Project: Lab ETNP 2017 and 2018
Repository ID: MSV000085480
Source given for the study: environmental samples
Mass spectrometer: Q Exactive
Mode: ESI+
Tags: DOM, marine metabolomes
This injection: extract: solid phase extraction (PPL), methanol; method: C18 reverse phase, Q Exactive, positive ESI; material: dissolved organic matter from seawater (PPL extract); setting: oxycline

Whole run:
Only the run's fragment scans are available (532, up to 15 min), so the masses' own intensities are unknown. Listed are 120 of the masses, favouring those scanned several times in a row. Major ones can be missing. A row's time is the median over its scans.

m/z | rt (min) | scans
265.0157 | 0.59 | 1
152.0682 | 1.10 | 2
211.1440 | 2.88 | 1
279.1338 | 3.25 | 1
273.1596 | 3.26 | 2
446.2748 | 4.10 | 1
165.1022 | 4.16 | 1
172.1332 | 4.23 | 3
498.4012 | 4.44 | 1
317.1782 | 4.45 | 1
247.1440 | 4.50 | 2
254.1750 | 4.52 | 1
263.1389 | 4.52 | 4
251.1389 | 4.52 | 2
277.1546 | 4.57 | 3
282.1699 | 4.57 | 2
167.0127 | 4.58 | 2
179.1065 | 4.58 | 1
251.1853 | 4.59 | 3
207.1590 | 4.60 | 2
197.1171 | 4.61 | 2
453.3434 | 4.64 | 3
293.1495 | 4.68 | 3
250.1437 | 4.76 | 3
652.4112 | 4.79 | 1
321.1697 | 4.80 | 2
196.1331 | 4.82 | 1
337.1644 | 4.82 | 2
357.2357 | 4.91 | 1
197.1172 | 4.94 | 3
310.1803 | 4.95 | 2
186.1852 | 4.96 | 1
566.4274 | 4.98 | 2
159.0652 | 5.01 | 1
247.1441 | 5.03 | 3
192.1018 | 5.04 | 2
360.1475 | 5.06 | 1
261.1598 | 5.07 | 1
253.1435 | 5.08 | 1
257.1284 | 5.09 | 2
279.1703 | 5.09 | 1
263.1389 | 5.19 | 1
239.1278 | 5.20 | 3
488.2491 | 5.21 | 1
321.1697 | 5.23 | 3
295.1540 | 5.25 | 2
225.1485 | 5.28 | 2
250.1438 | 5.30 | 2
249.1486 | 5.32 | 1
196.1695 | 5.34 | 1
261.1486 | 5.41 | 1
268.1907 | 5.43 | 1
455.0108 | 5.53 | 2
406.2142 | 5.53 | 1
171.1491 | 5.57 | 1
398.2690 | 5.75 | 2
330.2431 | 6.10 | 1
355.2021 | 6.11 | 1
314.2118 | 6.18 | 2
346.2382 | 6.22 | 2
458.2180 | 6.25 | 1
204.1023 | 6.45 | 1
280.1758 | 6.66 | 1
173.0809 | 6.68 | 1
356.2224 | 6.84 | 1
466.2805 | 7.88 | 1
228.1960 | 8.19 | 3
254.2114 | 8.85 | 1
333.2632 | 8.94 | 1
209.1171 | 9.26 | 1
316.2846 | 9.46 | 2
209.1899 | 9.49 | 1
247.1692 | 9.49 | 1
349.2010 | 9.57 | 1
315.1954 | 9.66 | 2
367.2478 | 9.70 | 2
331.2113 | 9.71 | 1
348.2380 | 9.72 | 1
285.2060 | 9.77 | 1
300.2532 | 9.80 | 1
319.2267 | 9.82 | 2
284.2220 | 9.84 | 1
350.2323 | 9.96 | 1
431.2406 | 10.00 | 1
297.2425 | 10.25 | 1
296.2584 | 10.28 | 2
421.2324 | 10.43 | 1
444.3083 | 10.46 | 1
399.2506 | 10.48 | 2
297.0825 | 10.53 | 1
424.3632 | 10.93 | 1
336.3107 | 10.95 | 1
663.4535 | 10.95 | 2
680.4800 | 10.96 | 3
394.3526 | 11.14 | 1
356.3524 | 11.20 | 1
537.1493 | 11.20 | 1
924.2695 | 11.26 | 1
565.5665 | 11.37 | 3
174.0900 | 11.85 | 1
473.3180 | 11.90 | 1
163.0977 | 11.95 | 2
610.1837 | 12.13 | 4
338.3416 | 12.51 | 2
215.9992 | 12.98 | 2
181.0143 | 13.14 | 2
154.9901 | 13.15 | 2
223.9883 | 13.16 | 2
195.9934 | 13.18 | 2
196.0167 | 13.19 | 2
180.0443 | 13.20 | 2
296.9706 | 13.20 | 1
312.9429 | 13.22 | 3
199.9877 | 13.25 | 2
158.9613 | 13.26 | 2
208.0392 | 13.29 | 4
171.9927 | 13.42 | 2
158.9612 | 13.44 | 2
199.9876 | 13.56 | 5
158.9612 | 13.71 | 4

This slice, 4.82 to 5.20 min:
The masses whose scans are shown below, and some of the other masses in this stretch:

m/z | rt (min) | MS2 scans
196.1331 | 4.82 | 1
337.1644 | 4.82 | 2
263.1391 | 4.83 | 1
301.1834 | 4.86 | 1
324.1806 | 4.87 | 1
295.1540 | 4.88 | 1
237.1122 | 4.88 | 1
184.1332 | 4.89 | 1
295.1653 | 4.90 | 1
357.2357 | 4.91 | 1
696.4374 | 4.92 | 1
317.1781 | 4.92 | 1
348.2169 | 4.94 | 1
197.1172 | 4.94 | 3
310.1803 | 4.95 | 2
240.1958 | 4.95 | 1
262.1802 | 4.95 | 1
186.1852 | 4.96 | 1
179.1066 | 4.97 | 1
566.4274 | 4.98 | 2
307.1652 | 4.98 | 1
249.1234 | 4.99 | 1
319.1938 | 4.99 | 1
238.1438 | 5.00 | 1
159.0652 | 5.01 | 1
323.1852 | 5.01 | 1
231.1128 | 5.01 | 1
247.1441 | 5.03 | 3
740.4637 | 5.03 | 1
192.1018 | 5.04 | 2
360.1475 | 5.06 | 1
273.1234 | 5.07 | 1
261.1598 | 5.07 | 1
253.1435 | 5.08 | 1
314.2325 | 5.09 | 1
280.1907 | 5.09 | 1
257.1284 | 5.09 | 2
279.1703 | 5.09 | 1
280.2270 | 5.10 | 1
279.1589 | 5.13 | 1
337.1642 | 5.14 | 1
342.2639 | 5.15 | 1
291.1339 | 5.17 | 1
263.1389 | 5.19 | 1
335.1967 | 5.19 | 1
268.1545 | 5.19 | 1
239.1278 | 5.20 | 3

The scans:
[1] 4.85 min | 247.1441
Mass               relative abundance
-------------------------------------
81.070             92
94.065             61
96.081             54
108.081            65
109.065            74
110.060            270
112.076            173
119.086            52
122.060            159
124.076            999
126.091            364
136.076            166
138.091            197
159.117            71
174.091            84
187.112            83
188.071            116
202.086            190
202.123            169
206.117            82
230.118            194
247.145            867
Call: The ion is C14H19N2O2+.
Fragment ions:
  81.070 C6H9+
  94.065 C6H8N+
  96.081 C6H10N+
  108.081 C7H10N+
  109.065 C7H9O+
  110.060 C6H8NO+
  112.076 C6H10NO+
  119.086 C9H11+
  122.060 C7H8NO+
  124.076 C7H10NO+
  126.091 C7H12NO+
  136.076 C8H10NO+
  138.091 C8H12NO+
  159.117 C12H15+
  174.091 C11H12NO+
  187.112 C13H15O+
  188.071 C11H10NO2+
  202.086 C12H12NO2+
  202.123 C13H16NO+
  206.117 C12H16NO2+
  230.118 C14H16NO2+
  247.145 C14H19N2O2+ (precursor)

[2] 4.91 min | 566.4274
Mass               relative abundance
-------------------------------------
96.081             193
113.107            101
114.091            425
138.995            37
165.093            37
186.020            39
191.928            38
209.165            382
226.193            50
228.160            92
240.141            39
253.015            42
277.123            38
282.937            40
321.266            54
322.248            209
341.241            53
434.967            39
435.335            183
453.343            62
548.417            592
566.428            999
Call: [M+H]+ of C30H55N5O5; best candidate, uncertain: O=C1CCCCCNC(=O)CCCCCNC(=O)CCCCCNC(=O)CCCCCNC(=O)CCCCCN1.
Ranked candidates for C30H55N5O5 [M+H]+:
  O=C1CCCCCNC(=O)CCCCCNC(=O)CCCCCNC(=O)CCCCCNC(=O)CCCCCN1, p=0.56
  other, p=0.44
Fragment ions:
  96.081 C6H10N+
  113.107 C6H13N2+
  114.091 C6H12NO+
  209.165 C12H21N2O+
  228.160 C12H22NO3+
  277.123 C19H17O2+
  322.248 C18H32N3O2+
  453.343 C24H45N4O4+
  548.417 C30H54N5O4+
  566.428 C30H56N5O5+ (precursor)

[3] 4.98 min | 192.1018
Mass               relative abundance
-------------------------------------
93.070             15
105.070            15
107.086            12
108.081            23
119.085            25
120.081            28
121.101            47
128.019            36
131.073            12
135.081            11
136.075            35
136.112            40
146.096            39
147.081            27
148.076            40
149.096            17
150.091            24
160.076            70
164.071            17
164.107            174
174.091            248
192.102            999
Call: The ion is C11H14NO2+.
Fragment ions:
  93.070 C7H9+
  105.070 C8H9+
  107.086 C8H11+
  108.081 C7H10N+
  119.085 C9H11+
  120.081 C8H10N+
  121.101 C9H13+
  135.081 C9H11O+
  136.075 C8H10NO+
  136.112 C9H14N+
  146.096 C10H12N+
  147.081 C10H11O+
  148.076 C9H10NO+
  149.096 C10H13O+
  150.091 C9H12NO+
  160.076 C10H10NO+
  164.071 C9H10NO2+
  164.107 C10H14NO+
  174.091 C11H12NO+
  192.102 C11H14NO2+ (precursor)

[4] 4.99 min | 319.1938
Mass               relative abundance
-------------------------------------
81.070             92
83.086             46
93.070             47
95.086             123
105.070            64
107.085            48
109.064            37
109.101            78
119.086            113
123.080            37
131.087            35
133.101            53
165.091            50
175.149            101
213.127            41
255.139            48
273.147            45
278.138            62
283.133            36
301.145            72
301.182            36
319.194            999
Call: Ranked ion formulas (unconfirmed): C16H31O4S+, score 0.80. Top candidate: [M+H]+ of C16H30O4S. Assuming C16H31O4S+: assigned ions: 175.149 C13H19+, 165.091 C10H13O2+, 133.101 C10H13+, 123.080 C8H11O+, 119.086 C9H11+, 109.101 C8H13+, 109.064 C7H9O+, 107.085 C8H11+, 105.070 C8H9+, 95.086 C7H11+, 93.070 C7H9+, 83.086 C6H11+, 81.070 C6H9+. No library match.

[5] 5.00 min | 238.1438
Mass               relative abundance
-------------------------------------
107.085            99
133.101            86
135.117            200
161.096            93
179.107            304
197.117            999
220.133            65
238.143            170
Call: The ion is C13H20NO3+.
Fragment ions:
  107.085 C8H11+
  133.101 C10H13+
  135.117 C10H15+
  161.096 C11H13O+
  179.107 C11H15O2+
  197.117 C11H17O3+
  220.133 C13H18NO2+
  238.143 C13H20NO3+ (precursor)

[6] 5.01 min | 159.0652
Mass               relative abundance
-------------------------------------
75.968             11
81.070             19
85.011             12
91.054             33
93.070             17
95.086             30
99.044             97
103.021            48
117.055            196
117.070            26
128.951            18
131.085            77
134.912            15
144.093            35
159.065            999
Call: C7H11O4+; most likely C7H10O4 as [M+H]+. No structure assigned.
Fragment ions:
  81.070 C6H9+
  99.044 C5H7O2+
  117.055 C5H9O3+
  159.065 C7H11O4+ (precursor)

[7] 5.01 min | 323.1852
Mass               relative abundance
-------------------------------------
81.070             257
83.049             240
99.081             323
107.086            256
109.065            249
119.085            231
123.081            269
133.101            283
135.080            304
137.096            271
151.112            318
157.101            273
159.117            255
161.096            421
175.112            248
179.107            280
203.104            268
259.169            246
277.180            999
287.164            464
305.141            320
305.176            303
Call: The ion is C18H27O5+.
Fragment ions:
  81.070 C6H9+
  83.049 C5H7O+
  99.081 C6H11O+
  107.086 C8H11+
  109.065 C7H9O+
  119.085 C9H11+
  123.081 C8H11O+
  133.101 C10H13+
  135.080 C9H11O+
  137.096 C9H13O+
  151.112 C10H15O+
  157.101 C12H13+
  159.117 C12H15+
  161.096 C11H13O+
  175.112 C12H15O+
  179.107 C11H15O2+
  259.169 C17H23O2+
  277.180 C17H25O3+
  287.164 C18H23O3+
  305.176 C18H25O4+

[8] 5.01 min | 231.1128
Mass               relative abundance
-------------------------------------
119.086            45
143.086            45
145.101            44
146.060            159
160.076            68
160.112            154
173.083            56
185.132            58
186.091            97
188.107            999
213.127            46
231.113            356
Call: C13H15N2O2+; most likely C13H14N2O2 as [M+H]+. No structure assigned.
Fragment ions:
  119.086 C9H11+
  143.086 C11H11+
  145.101 C11H13+
  146.060 C9H8NO+
  160.076 C10H10NO+
  160.112 C11H14N+
  186.091 C12H12NO+
  188.107 C12H14NO+
  231.113 C13H15N2O2+ (precursor)

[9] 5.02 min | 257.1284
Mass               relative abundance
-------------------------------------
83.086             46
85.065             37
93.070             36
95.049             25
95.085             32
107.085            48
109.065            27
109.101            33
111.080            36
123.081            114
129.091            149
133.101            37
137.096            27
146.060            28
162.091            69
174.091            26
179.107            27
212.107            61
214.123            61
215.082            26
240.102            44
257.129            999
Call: The ion is C15H17N2O2+.
Fragment ions:
  83.086 C6H11+
  85.065 C5H9O+
  93.070 C7H9+
  95.049 C6H7O+
  95.085 C7H11+
  107.085 C8H11+
  109.065 C7H9O+
  109.101 C8H13+
  111.080 C7H11O+
  123.081 C8H11O+
  129.091 C7H13O2+
  133.101 C10H13+
  137.096 C9H13O+
  146.060 C9H8NO+
  162.091 C10H12NO+
  174.091 C11H12NO+
  179.107 C11H15O2+
  212.107 C14H14NO+
  214.123 C14H16NO+
  215.082 C12H11N2O2+
  240.102 C15H14NO2+
  257.129 C15H17N2O2+ (precursor)

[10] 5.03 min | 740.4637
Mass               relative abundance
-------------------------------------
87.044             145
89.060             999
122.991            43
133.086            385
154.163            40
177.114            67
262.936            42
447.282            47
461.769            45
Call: Likely HO-PEG16-OH, OCCOCCOCCOCCOCCOCCOCCOCCOCCOCCOCCOCCOCCOCCOCCOCCO (C32H66O17, [M+NH4]+). Likely class: Organooxygen compounds.
Ranked candidates for C32H66O17 [M+NH4]+:
  HO-PEG16-OH, OCCOCCOCCOCCOCCOCCOCCOCCOCCOCCOCCOCCOCCOCCOCCOCCO, p=0.82
  other, p=0.18
Fragment ions:
  87.044 C4H7O2+
  89.060 C4H9O2+ (*CCOCCO)
  133.086 C6H13O3+ (*CCOCCOCCO)

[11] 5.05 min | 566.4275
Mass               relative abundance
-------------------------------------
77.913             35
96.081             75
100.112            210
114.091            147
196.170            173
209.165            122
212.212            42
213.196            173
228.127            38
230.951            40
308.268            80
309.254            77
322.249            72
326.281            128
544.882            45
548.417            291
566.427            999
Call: C30H56N5O5+; most likely C30H55N5O5 as [M+H]+. No structure assigned. Likely class: Lactams.
Fragment ions:
  96.081 C6H10N+
  100.112 C6H14N+
  114.091 C6H12NO+
  196.170 C12H22NO+
  209.165 C12H21N2O+
  212.212 C12H26N3+
  213.196 C12H25N2O+
  309.254 C18H33N2O2+
  322.249 C18H32N3O2+
  326.281 C18H36N3O2+
  548.417 C30H54N5O4+
  566.427 C30H56N5O5+ (precursor)

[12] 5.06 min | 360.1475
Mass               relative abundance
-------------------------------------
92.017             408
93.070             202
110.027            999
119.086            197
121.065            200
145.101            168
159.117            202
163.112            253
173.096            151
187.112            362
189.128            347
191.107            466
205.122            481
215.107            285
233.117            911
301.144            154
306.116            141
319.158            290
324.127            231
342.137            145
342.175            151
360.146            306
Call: Best ion formula, uncertain: C16H26NO6S+.
Fragment ions:
  92.017 C2H6NOS+
  93.070 C7H9+
  110.027 C2H8NO2S+
  119.086 C9H11+
  121.065 C8H9O+
  145.101 C11H13+
  159.117 C12H15+
  163.112 C11H15O+
  173.096 C12H13O+
  187.112 C13H15O+
  189.128 C13H17O+
  191.107 C12H15O2+
  205.122 C13H17O2+
  215.107 C14H15O2+
  233.117 C14H17O3+
  306.116 C16H20NO3S+
  324.127 C16H22NO4S+
  342.137 C16H24NO5S+
  360.146 C16H26NO6S+ (precursor)

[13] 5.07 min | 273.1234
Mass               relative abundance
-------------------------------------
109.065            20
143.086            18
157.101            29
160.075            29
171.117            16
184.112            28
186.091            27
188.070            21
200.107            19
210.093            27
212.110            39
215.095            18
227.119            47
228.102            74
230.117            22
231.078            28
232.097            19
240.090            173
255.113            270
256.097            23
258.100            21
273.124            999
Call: The ion is C15H17N2O3+.
Fragment ions:
  109.065 C7H9O+
  143.086 C11H11+
  157.101 C12H13+
  160.075 C10H10NO+
  171.117 C13H15+
  184.112 C13H14N+
  186.091 C12H12NO+
  188.070 C11H10NO2+
  200.107 C13H14NO+
  227.119 C14H15N2O+
  228.102 C14H14NO2+
  230.117 C14H16NO2+
  232.097 C13H14NO3+
  240.090 C14H12N2O2+•
  255.113 C15H15N2O2+
  256.097 C15H14NO3+
  273.124 C15H17N2O3+ (precursor)

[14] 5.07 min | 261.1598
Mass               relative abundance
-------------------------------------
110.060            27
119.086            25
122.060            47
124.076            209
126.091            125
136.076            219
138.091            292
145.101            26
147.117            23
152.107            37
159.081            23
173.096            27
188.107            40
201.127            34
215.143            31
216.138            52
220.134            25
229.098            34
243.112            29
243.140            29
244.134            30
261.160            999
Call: The ion is C15H21N2O2+.
Fragment ions:
  110.060 C6H8NO+
  119.086 C9H11+
  122.060 C7H8NO+
  124.076 C7H10NO+
  126.091 C7H12NO+
  136.076 C8H10NO+
  138.091 C8H12NO+
  145.101 C11H13+
  147.117 C11H15+
  152.107 C9H14NO+
  159.081 C11H11O+
  173.096 C12H13O+
  188.107 C12H14NO+
  201.127 C14H17O+
  216.138 C14H18NO+
  220.134 C13H18NO2+
  244.134 C15H18NO2+
  261.160 C15H21N2O2+ (precursor)

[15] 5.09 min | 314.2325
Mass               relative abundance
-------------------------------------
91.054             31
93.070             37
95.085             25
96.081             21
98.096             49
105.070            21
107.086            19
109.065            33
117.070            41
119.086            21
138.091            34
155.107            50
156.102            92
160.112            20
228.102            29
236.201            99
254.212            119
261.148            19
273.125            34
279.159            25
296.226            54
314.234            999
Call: The ion is C17H32NO4+.
Fragment ions:
  91.054 C7H7+
  93.070 C7H9+
  95.085 C7H11+
  96.081 C6H10N+
  98.096 C6H12N+
  105.070 C8H9+
  107.086 C8H11+
  109.065 C7H9O+
  117.070 C9H9+
  119.086 C9H11+
  138.091 C8H12NO+
  155.107 C9H15O2+
  156.102 C8H14NO2+
  160.112 C11H14N+
  236.201 C15H26NO+
  254.212 C15H28NO2+
  314.234 C17H32NO4+ (precursor)

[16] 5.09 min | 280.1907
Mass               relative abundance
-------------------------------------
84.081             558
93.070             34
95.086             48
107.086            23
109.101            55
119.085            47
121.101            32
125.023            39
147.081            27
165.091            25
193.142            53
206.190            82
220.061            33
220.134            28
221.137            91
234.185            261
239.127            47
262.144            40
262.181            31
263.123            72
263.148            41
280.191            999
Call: The ion is C16H26NO3+.
Fragment ions:
  84.081 C5H10N+
  93.070 C7H9+
  95.086 C7H11+
  107.086 C8H11+
  109.101 C8H13+
  119.085 C9H11+
  121.101 C9H13+
  125.023 C6H5O3+
  147.081 C10H11O+
  165.091 C10H13O2+
  206.190 C14H24N+
  220.134 C13H18NO2+
  234.185 C15H24NO+
  262.181 C16H24NO2+
  280.191 C16H26NO3+ (precursor)

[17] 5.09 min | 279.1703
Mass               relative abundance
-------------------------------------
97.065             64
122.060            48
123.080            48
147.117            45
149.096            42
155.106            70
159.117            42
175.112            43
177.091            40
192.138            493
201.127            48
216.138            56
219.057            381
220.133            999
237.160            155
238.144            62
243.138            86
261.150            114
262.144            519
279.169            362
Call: The ion is C15H23N2O3+.
Fragment ions:
  97.065 C6H9O+
  122.060 C7H8NO+
  123.080 C8H11O+
  147.117 C11H15+
  149.096 C10H13O+
  155.106 C9H15O2+
  159.117 C12H15+
  175.112 C12H15O+
  177.091 C11H13O2+
  192.138 C12H18NO+
  201.127 C14H17O+
  216.138 C14H18NO+
  220.133 C13H18NO2+
  237.160 C13H21N2O2+
  238.144 C13H20NO3+
  262.144 C15H20NO3+
  279.169 C15H23N2O3+ (precursor)

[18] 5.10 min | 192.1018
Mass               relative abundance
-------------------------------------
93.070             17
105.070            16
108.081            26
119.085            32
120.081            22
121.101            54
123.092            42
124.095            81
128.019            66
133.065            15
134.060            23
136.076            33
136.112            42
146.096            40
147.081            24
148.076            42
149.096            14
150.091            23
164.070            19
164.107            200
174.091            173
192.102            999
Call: The ion is C11H14NO2+.
Fragment ions:
  93.070 C7H9+
  105.070 C8H9+
  108.081 C7H10N+
  119.085 C9H11+
  120.081 C8H10N+
  121.101 C9H13+
  133.065 C9H9O+
  134.060 C8H8NO+
  136.076 C8H10NO+
  136.112 C9H14N+
  146.096 C10H12N+
  147.081 C10H11O+
  148.076 C9H10NO+
  149.096 C10H13O+
  150.091 C9H12NO+
  164.070 C9H10NO2+
  164.107 C10H14NO+
  174.091 C11H12NO+
  192.102 C11H14NO2+ (precursor)

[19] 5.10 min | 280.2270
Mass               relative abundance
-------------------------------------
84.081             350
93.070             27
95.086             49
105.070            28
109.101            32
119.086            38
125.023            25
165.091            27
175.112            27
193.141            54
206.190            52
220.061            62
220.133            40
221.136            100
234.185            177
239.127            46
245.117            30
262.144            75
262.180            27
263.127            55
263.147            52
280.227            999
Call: Best ion formula, uncertain: C17H30NO2+.
Fragment ions:
  84.081 C5H10N+
  93.070 C7H9+
  95.086 C7H11+
  105.070 C8H9+
  109.101 C8H13+
  119.086 C9H11+
  165.091 C10H13O2+
  206.190 C14H24N+
  234.185 C15H24NO+
  280.227 C17H30NO2+ (precursor)

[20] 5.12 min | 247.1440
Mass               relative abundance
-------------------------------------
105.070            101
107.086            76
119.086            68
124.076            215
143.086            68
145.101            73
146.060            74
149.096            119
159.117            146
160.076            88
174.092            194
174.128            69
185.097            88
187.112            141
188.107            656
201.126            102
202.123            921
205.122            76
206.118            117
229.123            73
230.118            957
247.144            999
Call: The ion is C14H19N2O2+.
Fragment ions:
  105.070 C8H9+
  107.086 C8H11+
  119.086 C9H11+
  124.076 C7H10NO+
  143.086 C11H11+
  145.101 C11H13+
  146.060 C9H8NO+
  149.096 C10H13O+
  159.117 C12H15+
  160.076 C10H10NO+
  174.092 C11H12NO+
  174.128 C12H16N+
  185.097 C13H13O+
  187.112 C13H15O+
  188.107 C12H14NO+
  202.123 C13H16NO+
  205.122 C13H17O2+
  206.118 C12H16NO2+
  230.118 C14H16NO2+
  247.144 C14H19N2O2+ (precursor)

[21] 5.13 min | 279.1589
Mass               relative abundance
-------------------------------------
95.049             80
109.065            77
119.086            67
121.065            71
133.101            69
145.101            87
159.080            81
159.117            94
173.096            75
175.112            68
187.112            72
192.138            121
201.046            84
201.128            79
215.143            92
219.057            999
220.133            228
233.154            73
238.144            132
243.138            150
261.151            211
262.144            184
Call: The ion is C16H23O4+. A better scan would help confirm this.

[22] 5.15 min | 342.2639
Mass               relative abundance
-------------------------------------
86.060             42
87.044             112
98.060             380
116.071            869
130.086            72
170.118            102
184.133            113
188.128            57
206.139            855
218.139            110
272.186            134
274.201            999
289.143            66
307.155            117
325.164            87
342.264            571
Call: Best ion formula, uncertain: C19H36NO4+.
Fragment ions:
  86.060 C4H8NO+
  87.044 C4H7O2+
  98.060 C5H8NO+
  116.071 C5H10NO2+
  130.086 C6H12NO2+
  170.118 C9H16NO2+
  184.133 C10H18NO2+
  188.128 C9H18NO3+
  206.139 C9H20NO4+
  218.139 C10H20NO4+
  272.186 C14H26NO4+
  274.201 C14H28NO4+
  342.264 C19H36NO4+ (precursor)

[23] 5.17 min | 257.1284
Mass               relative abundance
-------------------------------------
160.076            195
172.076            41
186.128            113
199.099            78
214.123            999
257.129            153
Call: The ion is C15H17N2O2+.
Fragment ions:
  160.076 C10H10NO+
  172.076 C11H10NO+
  186.128 C13H16N+
  214.123 C14H16NO+
  257.129 C15H17N2O2+ (precursor)

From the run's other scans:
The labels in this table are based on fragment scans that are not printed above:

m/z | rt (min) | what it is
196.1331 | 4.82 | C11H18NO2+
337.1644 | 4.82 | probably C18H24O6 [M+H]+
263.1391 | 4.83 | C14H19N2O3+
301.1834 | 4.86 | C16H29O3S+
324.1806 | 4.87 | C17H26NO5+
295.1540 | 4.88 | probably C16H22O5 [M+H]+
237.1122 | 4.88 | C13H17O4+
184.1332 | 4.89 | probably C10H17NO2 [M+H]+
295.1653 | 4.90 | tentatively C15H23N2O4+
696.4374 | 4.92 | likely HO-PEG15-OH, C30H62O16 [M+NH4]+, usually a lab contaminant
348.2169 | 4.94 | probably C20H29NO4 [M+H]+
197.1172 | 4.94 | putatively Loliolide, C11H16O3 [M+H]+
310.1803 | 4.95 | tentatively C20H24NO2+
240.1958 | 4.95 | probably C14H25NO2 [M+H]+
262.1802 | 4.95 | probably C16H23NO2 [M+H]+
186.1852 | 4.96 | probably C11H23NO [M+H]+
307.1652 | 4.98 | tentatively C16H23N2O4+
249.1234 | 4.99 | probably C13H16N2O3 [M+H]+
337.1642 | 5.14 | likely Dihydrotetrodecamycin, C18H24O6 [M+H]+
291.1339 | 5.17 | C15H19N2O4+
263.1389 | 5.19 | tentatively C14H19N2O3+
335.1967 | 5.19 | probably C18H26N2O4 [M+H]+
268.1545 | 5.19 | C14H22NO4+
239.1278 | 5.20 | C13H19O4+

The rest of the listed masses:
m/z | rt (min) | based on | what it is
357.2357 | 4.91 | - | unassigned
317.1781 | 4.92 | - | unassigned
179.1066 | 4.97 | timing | probably [M+H-H2O]+ of the molecule that gives 197.1172 (putatively Loliolide)
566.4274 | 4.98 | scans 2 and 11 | tentatively O=C1CCCCCNC(=O)CCCCCNC(=O)CCCCCNC(=O)CCCCCNC(=O)CCCCCN1, C30H55N5O5 [M+H]+, usually a lab contaminant
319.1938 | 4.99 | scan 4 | unassigned
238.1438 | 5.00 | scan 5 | C13H20NO3+
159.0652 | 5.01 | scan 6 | probably C7H10O4 [M+H]+
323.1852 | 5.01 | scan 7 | C18H27O5+
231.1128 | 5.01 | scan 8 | probably C13H14N2O2 [M+H]+
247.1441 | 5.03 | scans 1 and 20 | C14H19N2O2+
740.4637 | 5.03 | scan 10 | likely HO-PEG16-OH, C32H66O17 [M+NH4]+, usually a lab contaminant
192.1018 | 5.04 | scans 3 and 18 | C11H14NO2+
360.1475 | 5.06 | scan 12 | tentatively C16H26NO6S+
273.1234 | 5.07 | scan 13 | C15H17N2O3+
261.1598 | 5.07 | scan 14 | C15H21N2O2+
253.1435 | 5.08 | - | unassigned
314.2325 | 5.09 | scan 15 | C17H32NO4+
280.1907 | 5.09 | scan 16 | C16H26NO3+
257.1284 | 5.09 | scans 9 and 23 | C15H17N2O2+
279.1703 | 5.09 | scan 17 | C15H23N2O3+
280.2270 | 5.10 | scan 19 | tentatively C17H30NO2+
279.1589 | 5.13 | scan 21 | probably C16H23O4+
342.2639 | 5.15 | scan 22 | tentatively C19H36NO4+

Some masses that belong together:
- At 4.94 min, 2 masses probably come from one molecule, putatively Loliolide (C11H16O3): 197.1172 [M+H]+ and 179.1066 [M+H-H2O]+.